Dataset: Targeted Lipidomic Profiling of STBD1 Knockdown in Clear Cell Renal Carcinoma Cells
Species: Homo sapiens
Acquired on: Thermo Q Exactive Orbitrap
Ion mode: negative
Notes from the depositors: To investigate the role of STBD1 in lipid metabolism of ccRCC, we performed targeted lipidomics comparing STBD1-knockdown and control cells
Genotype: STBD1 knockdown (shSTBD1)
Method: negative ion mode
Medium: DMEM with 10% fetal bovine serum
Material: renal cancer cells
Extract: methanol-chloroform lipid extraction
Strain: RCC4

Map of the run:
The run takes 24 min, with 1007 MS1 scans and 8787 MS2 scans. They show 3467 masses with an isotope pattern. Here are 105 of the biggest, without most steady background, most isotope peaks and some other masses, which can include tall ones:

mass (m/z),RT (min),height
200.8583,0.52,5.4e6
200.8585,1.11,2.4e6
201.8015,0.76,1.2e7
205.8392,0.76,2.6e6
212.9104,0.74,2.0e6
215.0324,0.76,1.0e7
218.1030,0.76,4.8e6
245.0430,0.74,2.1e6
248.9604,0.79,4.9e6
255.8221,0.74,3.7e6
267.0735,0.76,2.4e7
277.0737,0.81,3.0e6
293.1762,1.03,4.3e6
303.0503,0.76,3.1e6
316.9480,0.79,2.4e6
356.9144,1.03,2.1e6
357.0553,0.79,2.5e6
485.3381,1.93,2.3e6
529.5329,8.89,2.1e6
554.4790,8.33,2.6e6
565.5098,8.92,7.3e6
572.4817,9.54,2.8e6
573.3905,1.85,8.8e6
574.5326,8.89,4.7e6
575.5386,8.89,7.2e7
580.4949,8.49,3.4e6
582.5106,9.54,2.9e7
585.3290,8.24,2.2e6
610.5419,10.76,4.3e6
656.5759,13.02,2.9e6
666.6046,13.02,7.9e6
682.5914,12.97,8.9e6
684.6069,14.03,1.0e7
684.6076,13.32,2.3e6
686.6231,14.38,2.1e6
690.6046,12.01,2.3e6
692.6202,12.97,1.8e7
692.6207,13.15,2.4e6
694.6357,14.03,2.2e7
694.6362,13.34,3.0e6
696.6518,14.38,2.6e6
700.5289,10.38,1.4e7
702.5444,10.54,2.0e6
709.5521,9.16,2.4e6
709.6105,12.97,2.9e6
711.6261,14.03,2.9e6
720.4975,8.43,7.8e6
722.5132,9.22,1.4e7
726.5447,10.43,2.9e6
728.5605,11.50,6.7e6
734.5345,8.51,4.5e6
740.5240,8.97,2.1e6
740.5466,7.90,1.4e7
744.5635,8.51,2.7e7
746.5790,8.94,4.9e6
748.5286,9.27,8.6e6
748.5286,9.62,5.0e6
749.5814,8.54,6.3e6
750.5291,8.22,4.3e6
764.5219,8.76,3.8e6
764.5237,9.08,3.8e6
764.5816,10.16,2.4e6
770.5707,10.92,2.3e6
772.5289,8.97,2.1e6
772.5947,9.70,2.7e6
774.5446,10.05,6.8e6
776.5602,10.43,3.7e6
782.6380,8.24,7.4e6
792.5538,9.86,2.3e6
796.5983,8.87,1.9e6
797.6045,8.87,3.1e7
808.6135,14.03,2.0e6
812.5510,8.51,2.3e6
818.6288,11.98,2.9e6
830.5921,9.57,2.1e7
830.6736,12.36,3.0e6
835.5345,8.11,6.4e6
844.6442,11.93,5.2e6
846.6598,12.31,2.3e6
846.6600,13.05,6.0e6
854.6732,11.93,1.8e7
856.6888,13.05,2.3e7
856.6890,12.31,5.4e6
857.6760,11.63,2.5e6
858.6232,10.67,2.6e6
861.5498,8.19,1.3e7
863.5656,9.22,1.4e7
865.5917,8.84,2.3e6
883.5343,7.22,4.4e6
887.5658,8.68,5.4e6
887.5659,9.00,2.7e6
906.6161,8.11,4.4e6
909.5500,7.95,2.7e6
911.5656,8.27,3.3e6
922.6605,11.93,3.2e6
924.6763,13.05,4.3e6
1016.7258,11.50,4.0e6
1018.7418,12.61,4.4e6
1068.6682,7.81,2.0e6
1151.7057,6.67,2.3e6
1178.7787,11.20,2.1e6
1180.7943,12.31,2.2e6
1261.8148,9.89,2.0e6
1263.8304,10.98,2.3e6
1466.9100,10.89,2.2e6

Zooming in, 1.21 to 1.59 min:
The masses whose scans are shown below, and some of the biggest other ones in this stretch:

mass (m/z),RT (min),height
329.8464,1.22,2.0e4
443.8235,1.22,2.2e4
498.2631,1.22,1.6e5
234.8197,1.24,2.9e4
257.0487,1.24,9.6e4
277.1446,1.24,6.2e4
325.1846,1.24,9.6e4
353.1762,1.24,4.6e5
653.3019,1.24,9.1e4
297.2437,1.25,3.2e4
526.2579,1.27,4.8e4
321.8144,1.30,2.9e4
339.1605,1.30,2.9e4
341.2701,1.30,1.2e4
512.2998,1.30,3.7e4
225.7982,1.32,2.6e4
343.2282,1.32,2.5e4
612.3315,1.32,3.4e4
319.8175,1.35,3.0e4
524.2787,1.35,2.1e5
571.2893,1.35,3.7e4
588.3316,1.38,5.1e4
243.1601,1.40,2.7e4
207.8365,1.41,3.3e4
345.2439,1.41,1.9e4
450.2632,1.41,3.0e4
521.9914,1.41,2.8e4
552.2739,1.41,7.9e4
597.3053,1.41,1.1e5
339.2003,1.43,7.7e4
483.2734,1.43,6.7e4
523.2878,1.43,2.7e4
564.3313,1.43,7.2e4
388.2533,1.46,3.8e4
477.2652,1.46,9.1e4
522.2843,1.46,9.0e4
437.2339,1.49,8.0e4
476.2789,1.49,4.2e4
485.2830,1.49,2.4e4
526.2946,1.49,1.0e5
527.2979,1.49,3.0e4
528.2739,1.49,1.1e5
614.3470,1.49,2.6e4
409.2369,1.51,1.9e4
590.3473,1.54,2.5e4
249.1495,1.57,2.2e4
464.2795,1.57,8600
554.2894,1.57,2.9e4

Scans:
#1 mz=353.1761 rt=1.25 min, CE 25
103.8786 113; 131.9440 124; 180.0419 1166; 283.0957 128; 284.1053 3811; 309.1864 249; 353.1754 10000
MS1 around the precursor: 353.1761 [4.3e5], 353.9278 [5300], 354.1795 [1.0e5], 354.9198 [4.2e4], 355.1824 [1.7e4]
Best ion formula, uncertain: C22H25O4-. Confidence 0.85.
Peak assignments: 180.0419: C9H8O4-•; 284.1053: C17H16O4-•; 309.1864: C21H25O2- loss of CO2; 353.1754: C22H25O4- (precursor)

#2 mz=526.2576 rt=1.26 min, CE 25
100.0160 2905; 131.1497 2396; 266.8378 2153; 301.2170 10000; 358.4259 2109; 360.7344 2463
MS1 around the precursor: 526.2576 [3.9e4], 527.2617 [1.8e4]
Best ion formula, uncertain: C26H41NO8P-.
Peak assignments: 301.2170: C20H29O2-

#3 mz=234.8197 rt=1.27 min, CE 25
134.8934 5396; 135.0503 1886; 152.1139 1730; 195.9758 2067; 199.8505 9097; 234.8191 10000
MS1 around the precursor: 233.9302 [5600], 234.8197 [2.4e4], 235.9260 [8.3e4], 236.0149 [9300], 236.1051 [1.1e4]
Reads as inorganic or metal-containing ion. Confidence 0.65.

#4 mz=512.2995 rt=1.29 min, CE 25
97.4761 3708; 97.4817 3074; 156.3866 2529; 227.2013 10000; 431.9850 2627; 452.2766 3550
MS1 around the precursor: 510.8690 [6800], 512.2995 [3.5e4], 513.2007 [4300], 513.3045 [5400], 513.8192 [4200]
Likely the lipid LPC 14:0 (C22H46NO7P, [M+HCOO]-).

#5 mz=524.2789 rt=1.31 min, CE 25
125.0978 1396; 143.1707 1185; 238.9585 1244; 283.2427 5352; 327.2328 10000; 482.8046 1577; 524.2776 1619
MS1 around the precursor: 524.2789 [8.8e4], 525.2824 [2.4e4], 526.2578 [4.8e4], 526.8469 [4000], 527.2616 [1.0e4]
A weak lead: LPE 22:6, C27H44NO7P, [M-H]-. Confidence 0.61.
Peak assignments: 125.0978: C8H13O-; 283.2427: C21H31-; 327.2328: C22H31O2-; 524.2776: C27H43NO7P- (precursor)

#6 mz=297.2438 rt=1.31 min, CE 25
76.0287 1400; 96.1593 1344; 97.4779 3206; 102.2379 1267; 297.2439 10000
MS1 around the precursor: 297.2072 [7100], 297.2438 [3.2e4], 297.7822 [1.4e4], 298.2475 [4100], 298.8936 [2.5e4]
Best ion formula, uncertain: C18H33O3-. This scan alone may not settle the call.

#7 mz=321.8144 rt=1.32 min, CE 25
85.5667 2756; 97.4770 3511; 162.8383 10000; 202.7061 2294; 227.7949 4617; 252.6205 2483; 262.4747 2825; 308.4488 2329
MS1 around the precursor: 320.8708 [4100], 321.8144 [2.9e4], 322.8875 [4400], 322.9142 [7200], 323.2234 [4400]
Reads as inorganic or metal-containing ion. This scan alone may not settle the call. Confidence 0.78.

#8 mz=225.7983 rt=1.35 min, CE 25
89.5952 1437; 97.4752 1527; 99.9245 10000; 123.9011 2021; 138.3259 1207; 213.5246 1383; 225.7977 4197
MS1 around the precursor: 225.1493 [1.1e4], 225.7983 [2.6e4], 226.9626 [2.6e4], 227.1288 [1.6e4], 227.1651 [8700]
Reads as inorganic or metal-containing ion. This scan alone may not settle the call. Confidence 0.78.

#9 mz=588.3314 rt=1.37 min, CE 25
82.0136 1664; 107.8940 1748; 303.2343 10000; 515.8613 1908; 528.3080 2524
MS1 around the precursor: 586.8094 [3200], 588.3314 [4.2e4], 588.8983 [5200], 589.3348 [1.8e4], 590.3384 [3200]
Fragments are those of a lysophosphatidylcholine. Mass fits LPC 20:4, C28H50NO7P, as [M+HCOO]-.
Peak assignments: 528.3080: C27H47NO7P- loss of C2H4O2

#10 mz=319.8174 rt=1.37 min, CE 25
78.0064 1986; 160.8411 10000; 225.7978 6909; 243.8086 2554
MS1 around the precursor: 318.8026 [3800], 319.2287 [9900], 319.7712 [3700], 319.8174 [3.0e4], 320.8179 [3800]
Reads as inorganic or metal-containing ion. Confidence 0.65.

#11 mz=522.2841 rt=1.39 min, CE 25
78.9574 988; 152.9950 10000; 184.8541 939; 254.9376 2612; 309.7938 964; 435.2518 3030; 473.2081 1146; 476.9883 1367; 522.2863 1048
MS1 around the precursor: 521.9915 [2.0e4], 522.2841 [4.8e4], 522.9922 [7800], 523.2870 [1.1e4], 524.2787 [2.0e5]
Likely the lipid LPS 18:1 (C24H46NO9P, [M-H]-). This scan alone may not settle the call. Confidence 0.75.
Peak assignments: 152.9950: C3H6O5P-; 435.2518: C21H40O7P- loss of C3H5NO2; 522.2863: C24H45NO9P- (precursor)

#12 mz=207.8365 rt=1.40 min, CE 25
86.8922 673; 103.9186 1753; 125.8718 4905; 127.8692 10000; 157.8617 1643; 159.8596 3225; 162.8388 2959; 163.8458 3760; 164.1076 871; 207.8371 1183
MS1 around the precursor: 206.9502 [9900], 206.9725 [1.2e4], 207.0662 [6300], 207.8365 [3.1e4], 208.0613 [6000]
Reads as inorganic or metal-containing ion. Confidence 0.80.

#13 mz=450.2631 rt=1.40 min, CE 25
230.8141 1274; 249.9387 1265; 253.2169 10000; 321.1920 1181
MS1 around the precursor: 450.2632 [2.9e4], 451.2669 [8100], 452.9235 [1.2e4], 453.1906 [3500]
Likely the lipid LPE 16:1 (C21H42NO7P, [M-H]-). Confidence 0.78.
Peak assignments: 253.2169: C16H29O2-

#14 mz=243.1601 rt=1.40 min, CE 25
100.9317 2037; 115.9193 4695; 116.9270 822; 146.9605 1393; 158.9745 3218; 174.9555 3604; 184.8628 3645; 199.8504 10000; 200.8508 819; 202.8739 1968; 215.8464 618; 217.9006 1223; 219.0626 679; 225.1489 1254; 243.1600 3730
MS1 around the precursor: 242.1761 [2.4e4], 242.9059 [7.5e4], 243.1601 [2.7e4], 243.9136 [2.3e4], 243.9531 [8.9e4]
Reads as inorganic or metal-containing ion. Confidence 0.80. The spectrum may be mixed.

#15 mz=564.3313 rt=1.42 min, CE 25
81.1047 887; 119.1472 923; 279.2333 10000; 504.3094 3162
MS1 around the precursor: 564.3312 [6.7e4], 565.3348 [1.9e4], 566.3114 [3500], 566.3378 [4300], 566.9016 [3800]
A weak lead: LPC 18:2, C26H50NO7P, [M+HCOO]-. Confidence 0.52.
Peak assignments: 279.2333: C18H31O2-; 504.3094: C25H47NO7P- loss of C2H4O2

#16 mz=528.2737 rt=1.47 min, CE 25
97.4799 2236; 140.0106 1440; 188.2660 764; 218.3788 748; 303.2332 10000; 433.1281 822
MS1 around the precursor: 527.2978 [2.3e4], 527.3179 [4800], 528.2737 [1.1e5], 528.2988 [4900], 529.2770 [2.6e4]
C26H43NO8P-; most likely C26H44NO8P as [M-H]-. No structure assigned. Confidence 0.81. Likely class: Glycerophospholipids. This scan alone may not settle the call.
Structure candidates for C26H44NO8P [M-H]-, most likely first: CCCCCC=CCC=CCC=CCC=CCCCC(=O)OC(COC=O)COP(=O)(O)OCCN (in silico), p=0.09; CCCCCC=CCC=CCC=CCC=CCCCC(=O)OCC(COP(=O)(O)OCCN)OC=O (in silico), p=0.04; not listed, p=0.87
Peak assignments: 140.0106: C6H4O4-•; 303.2332: C20H31O2-

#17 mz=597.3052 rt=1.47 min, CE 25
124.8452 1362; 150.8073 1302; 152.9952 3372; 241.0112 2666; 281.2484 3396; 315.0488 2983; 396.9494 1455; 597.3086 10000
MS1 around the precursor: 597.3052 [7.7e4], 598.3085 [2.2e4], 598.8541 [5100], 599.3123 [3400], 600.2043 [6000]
[M-H]- of LPI 18:1, C27H51O12P (rule-based lipid annotation).
Peak assignments: 152.9952: C3H6O5P-; 241.0112: C6H10O8P-; 281.2484: C18H33O2-; 315.0488: C9H16O10P-; 597.3086: C27H50O12P- (precursor)

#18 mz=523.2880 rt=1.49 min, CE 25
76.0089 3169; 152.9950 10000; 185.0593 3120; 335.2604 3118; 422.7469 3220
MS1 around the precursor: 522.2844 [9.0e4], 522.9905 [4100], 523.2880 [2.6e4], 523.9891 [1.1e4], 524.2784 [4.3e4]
Best ion formula, uncertain: C24H45NO9P-. What was isolated is the M+1 isotope of that ion. Confidence 0.69.

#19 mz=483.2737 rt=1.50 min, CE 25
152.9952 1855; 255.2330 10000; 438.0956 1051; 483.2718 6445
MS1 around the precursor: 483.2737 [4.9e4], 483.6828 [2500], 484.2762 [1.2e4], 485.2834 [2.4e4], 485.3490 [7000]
Likely the lipid LPG 16:0 (C22H45O9P, [M-H]-). Confidence 0.74.
Peak assignments: 152.9952: C3H6O5P-; 255.2330: C16H31O2-; 483.2718: C22H44O9P- (precursor)

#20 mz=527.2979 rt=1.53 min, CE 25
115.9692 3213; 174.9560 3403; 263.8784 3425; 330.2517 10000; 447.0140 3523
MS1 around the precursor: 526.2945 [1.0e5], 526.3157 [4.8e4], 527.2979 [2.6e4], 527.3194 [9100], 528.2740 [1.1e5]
Ion formula C27H45NO7P-; adduct and structure open. What was isolated is the M+1 isotope of that ion.

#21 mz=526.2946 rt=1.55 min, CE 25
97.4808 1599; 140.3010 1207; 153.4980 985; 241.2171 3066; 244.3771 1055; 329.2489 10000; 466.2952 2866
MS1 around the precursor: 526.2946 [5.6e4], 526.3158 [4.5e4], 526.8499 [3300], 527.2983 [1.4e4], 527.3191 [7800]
A weak lead: LPE 22:5, C27H46NO7P, [M-H]-. This scan alone may not settle the call. Confidence 0.69.
Peak assignments: 241.2171: C15H29O2-; 329.2489: C22H33O2-

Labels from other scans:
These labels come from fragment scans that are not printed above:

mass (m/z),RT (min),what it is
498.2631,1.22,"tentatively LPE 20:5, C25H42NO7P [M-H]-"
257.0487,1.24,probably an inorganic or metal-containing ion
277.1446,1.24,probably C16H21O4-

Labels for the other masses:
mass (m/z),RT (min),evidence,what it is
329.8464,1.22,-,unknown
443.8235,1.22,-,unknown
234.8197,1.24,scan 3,probably an inorganic or metal-containing ion
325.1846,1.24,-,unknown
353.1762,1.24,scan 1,tentatively C22H25O4-
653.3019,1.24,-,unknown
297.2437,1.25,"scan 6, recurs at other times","tentatively C18H33O3- (perhaps background, or a peak's tail)"
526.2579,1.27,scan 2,tentatively C26H41NO8P-
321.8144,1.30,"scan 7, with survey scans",probably an isotope peak of 319.8175
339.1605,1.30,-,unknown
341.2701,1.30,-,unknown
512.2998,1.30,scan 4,"likely LPC 14:0, C22H46NO7P [M+HCOO]-"
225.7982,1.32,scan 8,probably an inorganic or metal-containing ion
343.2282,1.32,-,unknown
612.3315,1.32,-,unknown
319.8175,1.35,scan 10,probably an inorganic or metal-containing ion
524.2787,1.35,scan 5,"tentatively LPE 22:6, C27H44NO7P [M-H]-"
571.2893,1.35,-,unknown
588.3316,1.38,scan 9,"LPC 20:4, C28H50NO7P [M+HCOO]-"
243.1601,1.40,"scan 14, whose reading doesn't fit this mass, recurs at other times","unknown (perhaps background, or a peak's tail)"
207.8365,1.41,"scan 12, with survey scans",probably an isotope peak of 205.8394
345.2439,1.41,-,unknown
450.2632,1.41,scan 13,"likely LPE 16:1, C21H42NO7P [M-H]-"
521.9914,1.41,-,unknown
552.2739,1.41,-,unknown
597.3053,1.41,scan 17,"LPI 18:1, C27H51O12P [M-H]-"
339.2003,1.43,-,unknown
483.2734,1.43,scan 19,"likely LPG 16:0, C22H45O9P [M-H]-"
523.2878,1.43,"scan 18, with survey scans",probably an isotope peak of 522.2843
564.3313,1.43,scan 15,"tentatively LPC 18:2, C26H50NO7P [M+HCOO]-"
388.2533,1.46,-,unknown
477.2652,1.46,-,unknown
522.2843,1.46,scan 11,"likely LPS 18:1, C24H46NO9P [M-H]-"
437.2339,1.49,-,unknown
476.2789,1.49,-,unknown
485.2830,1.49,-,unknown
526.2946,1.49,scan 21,"tentatively LPE 22:5, C27H46NO7P [M-H]-"
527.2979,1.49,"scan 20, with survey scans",probably an isotope peak of 526.2946
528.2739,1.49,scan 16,probably C26H44NO8P [M-H]-
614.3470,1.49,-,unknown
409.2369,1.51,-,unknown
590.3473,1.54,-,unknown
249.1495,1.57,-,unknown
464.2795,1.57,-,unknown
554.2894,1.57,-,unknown